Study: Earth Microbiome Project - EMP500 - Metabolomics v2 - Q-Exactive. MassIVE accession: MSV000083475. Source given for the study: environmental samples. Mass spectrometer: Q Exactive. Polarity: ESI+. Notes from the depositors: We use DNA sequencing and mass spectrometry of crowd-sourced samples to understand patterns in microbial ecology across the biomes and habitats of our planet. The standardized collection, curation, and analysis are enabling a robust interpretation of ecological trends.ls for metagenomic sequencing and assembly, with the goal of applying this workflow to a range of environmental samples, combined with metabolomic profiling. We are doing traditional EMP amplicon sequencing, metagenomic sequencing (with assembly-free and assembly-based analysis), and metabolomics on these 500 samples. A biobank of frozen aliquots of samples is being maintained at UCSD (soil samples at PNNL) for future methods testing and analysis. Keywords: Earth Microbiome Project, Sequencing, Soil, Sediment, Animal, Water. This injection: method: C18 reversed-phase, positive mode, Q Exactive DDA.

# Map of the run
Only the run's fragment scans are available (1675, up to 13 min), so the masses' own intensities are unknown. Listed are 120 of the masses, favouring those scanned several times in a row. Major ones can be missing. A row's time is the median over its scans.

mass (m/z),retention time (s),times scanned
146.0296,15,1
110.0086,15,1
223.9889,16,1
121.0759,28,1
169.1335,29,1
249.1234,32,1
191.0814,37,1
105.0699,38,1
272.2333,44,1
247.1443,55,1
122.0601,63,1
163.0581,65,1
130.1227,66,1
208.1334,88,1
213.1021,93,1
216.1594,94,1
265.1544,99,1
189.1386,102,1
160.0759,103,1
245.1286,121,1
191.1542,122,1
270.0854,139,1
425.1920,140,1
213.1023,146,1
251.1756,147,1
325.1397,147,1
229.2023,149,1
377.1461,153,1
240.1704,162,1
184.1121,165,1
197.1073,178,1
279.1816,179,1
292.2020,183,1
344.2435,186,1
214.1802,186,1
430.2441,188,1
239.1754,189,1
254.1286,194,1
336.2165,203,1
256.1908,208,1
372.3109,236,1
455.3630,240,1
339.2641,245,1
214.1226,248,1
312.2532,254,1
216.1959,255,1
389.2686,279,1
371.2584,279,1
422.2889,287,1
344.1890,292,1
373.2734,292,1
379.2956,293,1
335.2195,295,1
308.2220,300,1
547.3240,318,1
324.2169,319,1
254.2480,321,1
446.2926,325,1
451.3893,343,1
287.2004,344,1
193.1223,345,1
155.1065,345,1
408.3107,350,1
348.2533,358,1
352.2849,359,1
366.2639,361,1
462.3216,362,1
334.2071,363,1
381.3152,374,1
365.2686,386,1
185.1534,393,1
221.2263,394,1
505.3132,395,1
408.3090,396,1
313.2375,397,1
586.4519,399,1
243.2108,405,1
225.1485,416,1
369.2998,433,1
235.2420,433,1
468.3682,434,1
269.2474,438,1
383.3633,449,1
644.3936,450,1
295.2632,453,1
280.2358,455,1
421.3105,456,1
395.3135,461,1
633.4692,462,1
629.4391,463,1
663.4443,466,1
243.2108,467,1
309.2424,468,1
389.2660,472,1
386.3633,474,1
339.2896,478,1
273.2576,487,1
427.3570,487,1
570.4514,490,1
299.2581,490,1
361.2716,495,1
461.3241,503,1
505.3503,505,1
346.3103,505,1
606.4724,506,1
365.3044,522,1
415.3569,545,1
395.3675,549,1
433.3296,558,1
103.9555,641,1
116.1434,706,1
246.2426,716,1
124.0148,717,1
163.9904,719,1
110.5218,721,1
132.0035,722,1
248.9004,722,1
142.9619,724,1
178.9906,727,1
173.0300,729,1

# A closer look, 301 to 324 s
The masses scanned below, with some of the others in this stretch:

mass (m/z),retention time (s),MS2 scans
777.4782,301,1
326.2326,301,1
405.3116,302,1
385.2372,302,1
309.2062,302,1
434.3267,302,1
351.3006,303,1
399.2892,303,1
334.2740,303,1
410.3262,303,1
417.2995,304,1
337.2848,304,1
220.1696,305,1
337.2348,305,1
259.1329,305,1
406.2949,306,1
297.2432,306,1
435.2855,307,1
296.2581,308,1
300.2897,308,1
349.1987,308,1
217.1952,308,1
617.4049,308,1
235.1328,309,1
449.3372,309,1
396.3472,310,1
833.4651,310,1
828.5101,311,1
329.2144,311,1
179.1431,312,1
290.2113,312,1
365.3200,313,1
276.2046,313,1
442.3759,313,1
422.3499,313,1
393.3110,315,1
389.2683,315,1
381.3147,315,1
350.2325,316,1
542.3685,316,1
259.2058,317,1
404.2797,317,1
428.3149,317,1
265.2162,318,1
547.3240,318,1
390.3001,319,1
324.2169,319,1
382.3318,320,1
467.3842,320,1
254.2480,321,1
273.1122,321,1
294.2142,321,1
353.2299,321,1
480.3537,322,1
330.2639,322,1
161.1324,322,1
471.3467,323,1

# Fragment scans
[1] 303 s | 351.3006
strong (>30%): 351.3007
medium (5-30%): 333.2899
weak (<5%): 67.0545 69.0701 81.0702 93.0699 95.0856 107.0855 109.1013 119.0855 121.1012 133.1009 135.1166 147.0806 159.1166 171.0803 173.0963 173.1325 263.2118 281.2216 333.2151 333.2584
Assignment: Likely formula C21H38N2O2 ([M+H]+, ion C21H39N2O2+). Confidence 0.80.
Peak formulas, by exact mass:
m/z 67.0545 C5H7+
m/z 69.0701 C5H9+
m/z 81.0702 C6H9+
m/z 93.0699 C7H9+
m/z 95.0856 C7H11+
m/z 107.0855 C8H11+
m/z 109.1013 C8H13+
m/z 119.0855 C9H11+
m/z 133.1009 C10H13+
m/z 135.1166 C10H15+
m/z 147.0806 C10H11O+
m/z 159.1166 C12H15+
m/z 171.0803 C12H11O+
m/z 173.0963 C12H13O+
m/z 173.1325 C13H17+
m/z 263.2118 C16H27N2O+ (C5H12O lost)
m/z 281.2216 C16H29N2O2+ (C5H10 lost)
m/z 333.2899 C21H37N2O+ (H2O lost)
m/z 351.3007 C21H39N2O2+ (precursor)

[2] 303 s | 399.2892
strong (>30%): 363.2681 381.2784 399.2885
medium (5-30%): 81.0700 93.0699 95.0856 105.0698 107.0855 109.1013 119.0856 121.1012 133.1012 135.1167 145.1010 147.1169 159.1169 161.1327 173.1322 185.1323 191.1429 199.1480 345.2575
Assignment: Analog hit: 9-acetyl-17-hydroxy-10,14-dimethyl-20-oxahexacyclo[11.9.0.0<2,10>.0<4,9>.0<14, 19>.0<19,21>]docosane | CC(=O)C12CCCCC1CC1C3CC4OC45CC(O)CCC5(C)C3CCC12C | [M+H-H2O]+ | delta +30.0106 | +CH2O. (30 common, 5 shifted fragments) Ion formula C26H39O3+. The scaffold is a hypothesis.
Peak formulas, by exact mass:
m/z 81.0700 C6H9+
m/z 93.0699 C7H9+
m/z 95.0856 C7H11+
m/z 105.0698 C8H9+
m/z 107.0855 C8H11+
m/z 109.1013 C8H13+
m/z 119.0856 C9H11+
m/z 133.1012 C10H13+
m/z 135.1167 C10H15+
m/z 145.1010 C11H13+
m/z 147.1169 C11H15+
m/z 159.1169 C12H15+
m/z 161.1327 C12H17+
m/z 173.1322 C13H17+
m/z 185.1323 C14H17+
m/z 191.1429 C13H19O+
m/z 199.1480 C15H19+
m/z 363.2681 C26H35O+ (2 H2O lost)
m/z 381.2784 C26H37O2+ (H2O lost)
m/z 399.2885 C26H39O3+ (precursor)

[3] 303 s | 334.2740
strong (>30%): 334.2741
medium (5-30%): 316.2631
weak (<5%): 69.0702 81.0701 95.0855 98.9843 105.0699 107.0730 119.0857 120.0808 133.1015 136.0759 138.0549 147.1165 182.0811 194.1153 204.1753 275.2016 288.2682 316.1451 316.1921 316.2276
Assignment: Likely formula C21H35NO2 ([M+H]+, ion C21H36NO2+). Confidence 0.75.
Structure candidates for C21H35NO2 [M+H]+, most likely first:
Cc1cccc(CCCCCCCCCCCCCCC(=O)O)n1 (in silico) 17%
15-(4-aminophenyl)pentadecanoic acid, Nc1ccc(CCCCCCCCCCCCCCC(=O)O)cc1 14%
other 69%
Peak formulas, by exact mass:
m/z 81.0701 C6H9+
m/z 95.0855 C7H11+
m/z 105.0699 C8H9+
m/z 119.0857 C9H11+
m/z 120.0808 C8H10N+
m/z 136.0759 C8H10NO+
m/z 288.2682 C20H34N+ (CH2O2 lost)
m/z 316.2631 C21H34NO+ (H2O lost)
m/z 334.2741 C21H36NO2+ (precursor)

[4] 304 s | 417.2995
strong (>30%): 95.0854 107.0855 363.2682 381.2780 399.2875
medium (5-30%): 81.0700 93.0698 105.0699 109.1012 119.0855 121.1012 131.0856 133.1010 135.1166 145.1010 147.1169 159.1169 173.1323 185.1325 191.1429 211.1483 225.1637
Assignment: Ion formula C26H41O4+; adduct and structure open. Confidence 1.00.
Structure candidates for C26H42O5 [M+H-H2O]+, most likely first:
CC=C1C(O)C2C(CC(O)C3(C)C(C(C)CCC(=O)O)CCC23)C2(C)CCC(O)CC12 14%
other 86%
Peak formulas, by exact mass:
m/z 81.0700 C6H9+
m/z 93.0698 C7H9+
m/z 95.0854 C7H11+
m/z 105.0699 C8H9+
m/z 107.0855 C8H11+
m/z 109.1012 C8H13+
m/z 119.0855 C9H11+
m/z 131.0856 C10H11+
m/z 133.1010 C10H13+
m/z 135.1166 C10H15+
m/z 145.1010 C11H13+
m/z 147.1169 C11H15+
m/z 159.1169 C12H15+
m/z 173.1323 C13H17+
m/z 185.1325 C14H17+
m/z 191.1429 C13H19O+
m/z 211.1483 C16H19+
m/z 225.1637 C17H21+
m/z 363.2682 C26H35O+ (3 H2O lost)
m/z 381.2780 C26H37O2+ (2 H2O lost)

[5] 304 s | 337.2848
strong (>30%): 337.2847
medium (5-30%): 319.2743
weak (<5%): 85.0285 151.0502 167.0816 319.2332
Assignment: Ion formula C20H37N2O2+; adduct and structure open. Confidence 0.96.
Peak formulas, by exact mass:
m/z 85.0285 C4H5O2+
m/z 167.0816 C8H11N2O2+
m/z 319.2743 C20H35N2O+ (H2O lost)
m/z 337.2847 C20H37N2O2+ (precursor)

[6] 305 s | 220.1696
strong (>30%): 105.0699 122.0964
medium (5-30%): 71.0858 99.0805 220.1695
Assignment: Likely formula C14H21NO ([M+H]+, ion C14H22NO+). Confidence 1.00.
Structure candidates for C14H21NO [M+H]+, most likely first:
3-methyl-N-(2-phenylethyl)pentanamide, CCC(C)CC(=O)NCCc1ccccc1 13%
Phenylethylamide 219.2, CCCCCC(=O)NCCc1ccccc1 9%
other 78%
Peak formulas, by exact mass:
m/z 71.0858 C5H11+
m/z 99.0805 C6H11O+
m/z 105.0699 C8H9+
m/z 122.0964 C8H12N+ (C6H10O lost)
m/z 220.1695 C14H22NO+ (precursor)

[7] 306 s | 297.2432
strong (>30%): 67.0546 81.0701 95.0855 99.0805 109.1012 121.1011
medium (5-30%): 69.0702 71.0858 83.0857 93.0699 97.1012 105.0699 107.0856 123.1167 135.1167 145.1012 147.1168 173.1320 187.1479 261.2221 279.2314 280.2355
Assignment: A weak lead: FA 18:1;O2, C18H34O4, [M+H-H2O]+. Confidence 0.55.
Peak formulas, by exact mass:
m/z 67.0546 C5H7+
m/z 69.0702 C5H9+
m/z 71.0858 C5H11+
m/z 81.0701 C6H9+
m/z 83.0857 C6H11+
m/z 93.0699 C7H9+
m/z 95.0855 C7H11+
m/z 97.1012 C7H13+
m/z 99.0805 C6H11O+
m/z 105.0699 C8H9+
m/z 107.0856 C8H11+
m/z 109.1012 C8H13+
m/z 123.1167 C9H15+
m/z 135.1167 C10H15+
m/z 145.1012 C11H13+
m/z 147.1168 C11H15+
m/z 261.2221 C18H29O+ (2 H2O lost)
m/z 279.2314 C18H31O2+ (H2O lost)

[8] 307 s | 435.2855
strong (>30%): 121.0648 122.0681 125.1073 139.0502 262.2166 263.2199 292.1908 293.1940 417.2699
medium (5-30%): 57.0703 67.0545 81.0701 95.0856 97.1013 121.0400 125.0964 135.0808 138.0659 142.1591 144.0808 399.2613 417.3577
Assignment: Best ion formula, uncertain: C24H39N2O5+. Confidence 0.80.
Peak formulas, by exact mass:
m/z 57.0703 C4H9+
m/z 67.0545 C5H7+
m/z 81.0701 C6H9+
m/z 95.0856 C7H11+
m/z 97.1013 C7H13+
m/z 121.0400 C6H5N2O+
m/z 121.0648 C8H9O+
m/z 125.0964 C8H13O+
m/z 125.1073 C7H13N2+
m/z 135.0808 C9H11O+
m/z 139.0502 C6H7N2O2+
m/z 142.1591 C9H20N+
m/z 144.0808 C10H10N+
m/z 262.2166 C17H28NO+
m/z 292.1908 C17H26NO3+

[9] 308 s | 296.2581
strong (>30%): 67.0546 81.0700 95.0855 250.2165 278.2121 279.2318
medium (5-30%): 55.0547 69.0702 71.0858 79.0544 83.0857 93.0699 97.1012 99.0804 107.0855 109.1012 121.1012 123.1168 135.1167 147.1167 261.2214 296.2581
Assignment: Best ion formula, uncertain: C18H34NO2+. Confidence 0.87.
Peak formulas, by exact mass:
m/z 55.0547 C4H7+
m/z 67.0546 C5H7+
m/z 69.0702 C5H9+
m/z 71.0858 C5H11+
m/z 79.0544 C6H7+
m/z 81.0700 C6H9+
m/z 83.0857 C6H11+
m/z 93.0699 C7H9+
m/z 95.0855 C7H11+
m/z 97.1012 C7H13+
m/z 99.0804 C6H11O+
m/z 107.0855 C8H11+
m/z 109.1012 C8H13+
m/z 123.1168 C9H15+
m/z 135.1167 C10H15+
m/z 147.1167 C11H15+
m/z 250.2165 C16H28NO+ (C2H6O lost)
m/z 261.2214 C18H29O+ (H2O + NH3 lost)
m/z 279.2318 C18H31O2+ (NH3 lost)
m/z 296.2581 C18H34NO2+ (precursor)

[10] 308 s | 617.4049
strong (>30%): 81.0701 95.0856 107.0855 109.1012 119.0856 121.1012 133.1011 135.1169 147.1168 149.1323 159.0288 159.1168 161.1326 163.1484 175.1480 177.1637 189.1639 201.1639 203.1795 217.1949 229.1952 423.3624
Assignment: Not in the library, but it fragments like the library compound (CC(=O)OCC1(C)C(OC(C)=O)CCC2(C)CC3CCC4=C(CC(=O)C5C4(C)CCC(OC(C)=O)C5(C)C)CC3(C)CC21) offset by +18.0106 = +H2O. (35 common, 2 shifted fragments) That gives C36H57O8+. Likely change: water added: a hydrated form, or a less dehydrated ion of the same compound. The formula is firmer than the structure.
Peak formulas, by exact mass:
m/z 81.0701 C6H9+
m/z 95.0856 C7H11+
m/z 107.0855 C8H11+
m/z 109.1012 C8H13+
m/z 119.0856 C9H11+
m/z 133.1011 C10H13+
m/z 135.1169 C10H15+
m/z 147.1168 C11H15+
m/z 149.1323 C11H17+
m/z 159.0288 C6H7O5+
m/z 159.1168 C12H15+
m/z 161.1326 C12H17+
m/z 163.1484 C12H19+
m/z 175.1480 C13H19+
m/z 177.1637 C13H21+
m/z 189.1639 C14H21+
m/z 201.1639 C15H21+
m/z 203.1795 C15H23+
m/z 217.1949 C16H25+
m/z 229.1952 C17H25+
m/z 423.3624 C30H47O+

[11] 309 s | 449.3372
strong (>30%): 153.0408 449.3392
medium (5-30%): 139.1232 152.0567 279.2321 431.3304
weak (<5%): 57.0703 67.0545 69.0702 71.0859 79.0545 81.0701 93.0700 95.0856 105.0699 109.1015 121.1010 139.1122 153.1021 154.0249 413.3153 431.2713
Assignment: Best ion formula, uncertain: C26H45N2O4+. Another ion of the same compound would help confirm this.

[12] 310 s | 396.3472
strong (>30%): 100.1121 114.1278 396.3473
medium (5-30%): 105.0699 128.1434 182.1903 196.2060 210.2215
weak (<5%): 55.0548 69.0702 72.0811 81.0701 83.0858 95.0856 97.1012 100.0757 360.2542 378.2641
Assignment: Best ion formula, uncertain: C24H46NO3+. Confidence 0.80.
Peak formulas, by exact mass:
m/z 100.1121 C6H14N+
m/z 105.0699 C8H9+
m/z 114.1278 C7H16N+
m/z 128.1434 C8H18N+
m/z 182.1903 C12H24N+
m/z 196.2060 C13H26N+
m/z 210.2215 C14H28N+
m/z 396.3473 C24H46NO3+ (precursor)

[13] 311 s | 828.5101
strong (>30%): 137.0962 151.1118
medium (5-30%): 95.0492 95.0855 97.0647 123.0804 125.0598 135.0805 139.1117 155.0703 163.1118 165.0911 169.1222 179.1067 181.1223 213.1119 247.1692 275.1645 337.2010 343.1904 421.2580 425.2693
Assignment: Best ion formula, uncertain: C43H74NO14+. Confidence 0.53.
Peak formulas, by exact mass:
m/z 95.0492 C6H7O+
m/z 95.0855 C7H11+
m/z 97.0647 C6H9O+
m/z 123.0804 C8H11O+
m/z 125.0598 C7H9O2+
m/z 135.0805 C9H11O+
m/z 137.0962 C9H13O+
m/z 139.1117 C9H15O+
m/z 151.1118 C10H15O+
m/z 155.0703 C8H11O3+
m/z 163.1118 C11H15O+
m/z 165.0911 C10H13O2+
m/z 169.1222 C10H17O2+
m/z 179.1067 C11H15O2+
m/z 181.1223 C11H17O2+
m/z 213.1119 C11H17O4+
m/z 247.1692 C16H23O2+
m/z 275.1645 C17H23O3+
m/z 337.2010 C19H29O5+
m/z 343.1904 C21H27O4+
m/z 421.2580 C24H37O6+
m/z 425.2693 C27H37O4+

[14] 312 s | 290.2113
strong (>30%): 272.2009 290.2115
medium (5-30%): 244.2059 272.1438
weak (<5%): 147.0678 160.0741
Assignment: Ion formula C18H28NO2+; adduct and structure open. Confidence 1.00.
Peak formulas, by exact mass:
m/z 244.2059 C17H26N+ (CH2O2 lost)
m/z 272.2009 C18H26NO+ (H2O lost)
m/z 290.2115 C18H28NO2+ (precursor)

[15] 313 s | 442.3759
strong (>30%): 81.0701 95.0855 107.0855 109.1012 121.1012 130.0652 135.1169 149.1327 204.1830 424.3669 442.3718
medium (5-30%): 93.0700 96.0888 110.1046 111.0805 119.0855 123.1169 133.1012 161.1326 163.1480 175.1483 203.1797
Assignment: Likely formula C30H48O2 ([M+H]+, ion C30H49O2+). The selected precursor is its M+1 isotope peak. Confidence 0.71.

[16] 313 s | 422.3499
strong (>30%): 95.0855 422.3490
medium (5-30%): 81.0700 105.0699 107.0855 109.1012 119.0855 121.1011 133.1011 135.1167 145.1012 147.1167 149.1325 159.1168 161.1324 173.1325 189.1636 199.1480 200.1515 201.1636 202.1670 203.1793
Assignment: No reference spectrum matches. Formula: undetermined. Fragments with one fitting formula: 173.1325 C13H17+, 161.1324 C12H17+, 159.1168 C12H15+, 149.1325 C11H17+, 147.1167 C11H15+, 145.1012 C11H13+, 135.1167 C10H15+, 133.1011 C10H13+, 119.0855 C9H11+, 109.1012 C8H13+, 107.0855 C8H11+, 105.0699 C8H9+, 95.0855 C7H11+, 81.0700 C6H9+.

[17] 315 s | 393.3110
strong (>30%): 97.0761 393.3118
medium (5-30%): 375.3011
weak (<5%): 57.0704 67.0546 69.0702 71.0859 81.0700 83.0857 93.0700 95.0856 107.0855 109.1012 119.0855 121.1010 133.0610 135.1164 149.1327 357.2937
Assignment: Likely formula C23H40N2O3 ([M+H]+, ion C23H41N2O3+). Confidence 0.70.
Peak formulas, by exact mass:
m/z 57.0704 C4H9+
m/z 81.0700 C6H9+
m/z 83.0857 C6H11+
m/z 97.0761 C5H9N2+
m/z 375.3011 C23H39N2O2+ (H2O lost)
m/z 393.3118 C23H41N2O3+ (precursor)

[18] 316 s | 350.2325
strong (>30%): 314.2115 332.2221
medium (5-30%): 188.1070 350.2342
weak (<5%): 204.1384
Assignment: Likely formula C20H31NO4 ([M+H]+, ion C20H32NO4+). Confidence 0.92.
Structure candidates for C20H31NO4 [M+H]+, most likely first:
CC12CC3(CCC4C(C)(C(=O)O)CCCC4(C)C3CC1O)CC(=O)N2 10%
other 90%
Peak formulas, by exact mass:
m/z 188.1070 C12H14NO+
m/z 314.2115 C20H28NO2+ (2 H2O lost)
m/z 332.2221 C20H30NO3+ (H2O lost)
m/z 350.2342 C20H32NO4+ (precursor)

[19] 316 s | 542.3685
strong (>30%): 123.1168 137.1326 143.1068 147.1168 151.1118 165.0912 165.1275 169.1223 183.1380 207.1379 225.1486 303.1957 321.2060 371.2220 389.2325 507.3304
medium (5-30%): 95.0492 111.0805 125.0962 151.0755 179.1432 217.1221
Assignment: Best ion formula, uncertain: C29H52NO8+. Confidence 0.80.
Peak formulas, by exact mass:
m/z 95.0492 C6H7O+
m/z 111.0805 C7H11O+
m/z 123.1168 C9H15+
m/z 125.0962 C8H13O+
m/z 137.1326 C10H17+
m/z 143.1068 C8H15O2+
m/z 147.1168 C11H15+
m/z 151.0755 C9H11O2+
m/z 151.1118 C10H15O+
m/z 165.0912 C10H13O2+
m/z 165.1275 C11H17O+
m/z 169.1223 C10H17O2+
m/z 179.1432 C12H19O+
m/z 183.1380 C11H19O2+
m/z 207.1379 C13H19O2+
m/z 217.1221 C14H17O2+
m/z 225.1486 C13H21O3+
m/z 321.2060 C19H29O4+
m/z 507.3304 C29H47O7+ (H2O + NH3 lost)

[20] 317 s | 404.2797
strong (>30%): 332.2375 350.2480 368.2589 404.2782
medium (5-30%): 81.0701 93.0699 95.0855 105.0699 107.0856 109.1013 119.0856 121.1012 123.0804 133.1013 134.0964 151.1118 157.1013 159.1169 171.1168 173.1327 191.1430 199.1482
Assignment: Ion formula C24H38NO4+; adduct and structure open. Confidence 0.99.
Peak formulas, by exact mass:
m/z 81.0701 C6H9+
m/z 93.0699 C7H9+
m/z 95.0855 C7H11+
m/z 105.0699 C8H9+
m/z 107.0856 C8H11+
m/z 109.1013 C8H13+
m/z 119.0856 C9H11+
m/z 123.0804 C8H11O+
m/z 133.1013 C10H13+
m/z 134.0964 C9H12N+
m/z 151.1118 C10H15O+
m/z 157.1013 C12H13+
m/z 159.1169 C12H15+
m/z 171.1168 C13H15+
m/z 173.1327 C13H17+
m/z 191.1430 C13H19O+
m/z 199.1482 C15H19+
m/z 332.2375 C24H30N+
m/z 350.2480 C24H32NO+ (3 H2O lost)
m/z 368.2589 C24H34NO2+ (2 H2O lost)
m/z 404.2782 C24H38NO4+ (precursor)

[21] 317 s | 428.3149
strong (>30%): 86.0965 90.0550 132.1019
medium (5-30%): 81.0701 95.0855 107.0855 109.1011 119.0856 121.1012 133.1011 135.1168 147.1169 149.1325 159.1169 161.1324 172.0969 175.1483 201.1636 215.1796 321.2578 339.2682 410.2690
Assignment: Ion formula C27H42NO3+; adduct and structure open. Confidence 0.97.
Peak formulas, by exact mass:
m/z 81.0701 C6H9+
m/z 86.0965 C5H12N+
m/z 90.0550 C3H8NO2+
m/z 95.0855 C7H11+
m/z 107.0855 C8H11+
m/z 109.1011 C8H13+
m/z 119.0856 C9H11+
m/z 132.1019 C6H14NO2+
m/z 133.1011 C10H13+
m/z 135.1168 C10H15+
m/z 147.1169 C11H15+
m/z 149.1325 C11H17+
m/z 159.1169 C12H15+
m/z 161.1324 C12H17+
m/z 172.0969 C8H14NO3+
m/z 175.1483 C13H19+
m/z 201.1636 C15H21+
m/z 215.1796 C16H23+
m/z 321.2578 C24H33+
m/z 339.2682 C24H35O+ (C3H7NO2 lost)

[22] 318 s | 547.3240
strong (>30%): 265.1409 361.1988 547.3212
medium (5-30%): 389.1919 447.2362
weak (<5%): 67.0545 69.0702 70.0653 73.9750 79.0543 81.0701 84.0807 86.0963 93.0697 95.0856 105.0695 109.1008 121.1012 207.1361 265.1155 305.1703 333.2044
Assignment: Best ion formula, uncertain: C29H48NaO8+. Confidence 0.62.
Peak formulas, by exact mass:
m/z 105.0695 C8H9+
m/z 109.1008 C8H13+
m/z 207.1361 C11H20NaO2+
m/z 265.1409 C13H22NaO4+
m/z 333.2044 C18H30NaO4+
m/z 361.1988 C19H30NaO5+
m/z 447.2362 C23H36NaO7+
m/z 547.3212 C29H48NaO8+ (precursor)

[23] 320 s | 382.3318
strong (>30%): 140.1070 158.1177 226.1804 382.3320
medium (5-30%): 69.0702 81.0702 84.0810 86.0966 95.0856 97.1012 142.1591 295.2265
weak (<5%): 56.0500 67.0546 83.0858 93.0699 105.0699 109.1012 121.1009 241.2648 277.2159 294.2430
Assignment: Likely formula C23H43NO3 ([M+H]+, ion C23H44NO3+). Confidence 0.77.
Peak formulas, by exact mass:
m/z 56.0500 C3H6N+
m/z 67.0546 C5H7+
m/z 69.0702 C5H9+
m/z 81.0702 C6H9+
m/z 83.0858 C6H11+
m/z 84.0810 C5H10N+
m/z 86.0966 C5H12N+
m/z 93.0699 C7H9+
m/z 95.0856 C7H11+
m/z 97.1012 C7H13+
m/z 105.0699 C8H9+
m/z 109.1012 C8H13+
m/z 140.1070 C8H14NO+
m/z 142.1591 C9H20N+
m/z 158.1177 C8H16NO2+
m/z 226.1804 C13H24NO2+
m/z 294.2430 C18H32NO2+ (C5H12O lost)
m/z 295.2265 C18H31O3+ (C5H13N lost)
m/z 382.3320 C23H44NO3+ (precursor)

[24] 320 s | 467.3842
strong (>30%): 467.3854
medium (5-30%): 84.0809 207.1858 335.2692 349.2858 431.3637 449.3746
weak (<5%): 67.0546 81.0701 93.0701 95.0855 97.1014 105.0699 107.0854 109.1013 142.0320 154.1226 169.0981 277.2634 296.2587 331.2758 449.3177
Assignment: Likely formula C27H50N2O4 ([M+H]+, ion C27H51N2O4+). Confidence 0.82.
Peak formulas, by exact mass:
m/z 67.0546 C5H7+
m/z 81.0701 C6H9+
m/z 84.0809 C5H10N+
m/z 93.0701 C7H9+
m/z 95.0855 C7H11+
m/z 97.1014 C7H13+
m/z 105.0699 C8H9+
m/z 107.0854 C8H11+
m/z 109.1013 C8H13+
m/z 154.1226 C9H16NO+
m/z 169.0981 C8H13N2O2+
m/z 207.1858 C13H23N2+
m/z 277.2634 C18H33N2+
m/z 296.2587 C18H34NO2+
m/z 335.2692 C20H35N2O2+
m/z 349.2858 C21H37N2O2+
m/z 431.3637 C27H47N2O2+ (2 H2O lost)
m/z 449.3746 C27H49N2O3+ (H2O lost)
m/z 467.3854 C27H51N2O4+ (precursor)

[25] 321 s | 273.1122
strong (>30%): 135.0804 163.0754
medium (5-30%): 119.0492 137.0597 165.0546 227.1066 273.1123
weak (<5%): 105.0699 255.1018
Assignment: Angolensin (r), C16H16O4, [M+H]+, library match (level 2). SMILES COc1ccc(C(C)C(=O)c2ccc(O)cc2O)cc1 A positional isomer or stereoisomer could give the same spectrum.
Peak formulas, by exact mass:
m/z 119.0492 C8H7O+
m/z 135.0804 C9H11O+
m/z 137.0597 C8H9O2+
m/z 163.0754 C10H11O2+
m/z 165.0546 C9H9O3+
m/z 227.1066 C15H15O2+ (CH2O2 lost)
m/z 255.1018 C16H15O3+ (H2O lost)
m/z 273.1123 C16H17O4+ (precursor)

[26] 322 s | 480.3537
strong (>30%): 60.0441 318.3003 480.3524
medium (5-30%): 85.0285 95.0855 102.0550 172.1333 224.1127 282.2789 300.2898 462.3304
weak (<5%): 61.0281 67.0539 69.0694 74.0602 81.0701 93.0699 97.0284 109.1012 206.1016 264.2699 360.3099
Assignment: A weak lead: HexSPB 18:0;O3, C24H49NO8, [M+H]+. Confidence 0.55.
Peak formulas, by exact mass:
m/z 60.0441 C2H6NO+
m/z 67.0539 C5H7+
m/z 74.0602 C3H8NO+
m/z 81.0701 C6H9+
m/z 85.0285 C4H5O2+
m/z 95.0855 C7H11+
m/z 97.0284 C5H5O2+
m/z 102.0550 C4H8NO2+
m/z 109.1012 C8H13+
m/z 172.1333 C9H18NO2+
m/z 206.1016 C8H16NO5+
m/z 224.1127 C8H18NO6+
m/z 282.2789 C18H36NO+
m/z 300.2898 C18H38NO2+
m/z 318.3003 C18H40NO3+
m/z 360.3099 C20H42NO4+
m/z 480.3524 C24H50NO8+ (precursor)

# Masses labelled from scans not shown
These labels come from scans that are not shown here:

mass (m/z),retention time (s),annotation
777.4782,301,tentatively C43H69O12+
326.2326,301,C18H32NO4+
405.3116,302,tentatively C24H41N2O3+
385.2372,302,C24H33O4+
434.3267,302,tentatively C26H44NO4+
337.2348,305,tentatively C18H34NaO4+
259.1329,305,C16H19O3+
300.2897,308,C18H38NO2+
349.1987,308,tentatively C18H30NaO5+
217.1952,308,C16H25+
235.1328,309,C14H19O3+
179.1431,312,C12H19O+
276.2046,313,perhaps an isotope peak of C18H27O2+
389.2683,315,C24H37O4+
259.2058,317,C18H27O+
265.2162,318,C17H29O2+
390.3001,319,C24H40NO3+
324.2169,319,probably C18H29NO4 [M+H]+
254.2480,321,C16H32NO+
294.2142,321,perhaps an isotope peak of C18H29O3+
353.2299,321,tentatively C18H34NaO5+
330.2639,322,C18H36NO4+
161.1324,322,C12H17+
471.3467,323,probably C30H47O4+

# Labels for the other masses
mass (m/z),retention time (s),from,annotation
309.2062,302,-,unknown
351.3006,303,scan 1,probably C21H38N2O2 [M+H]+
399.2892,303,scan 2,C26H39O3+
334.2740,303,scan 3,probably C21H35NO2 [M+H]+
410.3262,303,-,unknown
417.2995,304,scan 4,C26H41O4+
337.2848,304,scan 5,C20H37N2O2+
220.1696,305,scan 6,probably C14H21NO [M+H]+
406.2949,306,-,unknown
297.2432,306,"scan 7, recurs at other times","tentatively FA 18:1;O2, C18H34O4 [M+H-H2O]+ (perhaps background, or a peak's tail)"
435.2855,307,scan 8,tentatively C24H39N2O5+
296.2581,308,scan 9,tentatively C18H34NO2+
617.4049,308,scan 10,C36H57O8+
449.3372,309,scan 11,tentatively C26H45N2O4+
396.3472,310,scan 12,tentatively C24H46NO3+
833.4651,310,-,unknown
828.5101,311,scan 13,tentatively C43H74NO14+
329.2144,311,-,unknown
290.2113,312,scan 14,C18H28NO2+
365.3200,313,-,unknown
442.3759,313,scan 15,perhaps an isotope peak of C30H49O2+
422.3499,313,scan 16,unknown
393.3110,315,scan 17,probably C23H40N2O3 [M+H]+
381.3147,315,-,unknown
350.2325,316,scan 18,probably C20H31NO4 [M+H]+
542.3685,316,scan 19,tentatively C29H52NO8+
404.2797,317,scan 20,C24H38NO4+
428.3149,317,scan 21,C27H42NO3+
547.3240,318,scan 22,tentatively C29H48NaO8+
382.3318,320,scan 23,probably C23H43NO3 [M+H]+
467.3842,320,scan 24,probably C27H50N2O4 [M+H]+
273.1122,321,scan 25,"putatively Angolensin (r), C16H16O4 [M+H]+"
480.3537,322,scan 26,"tentatively HexSPB 18:0;O3, C24H49NO8 [M+H]+"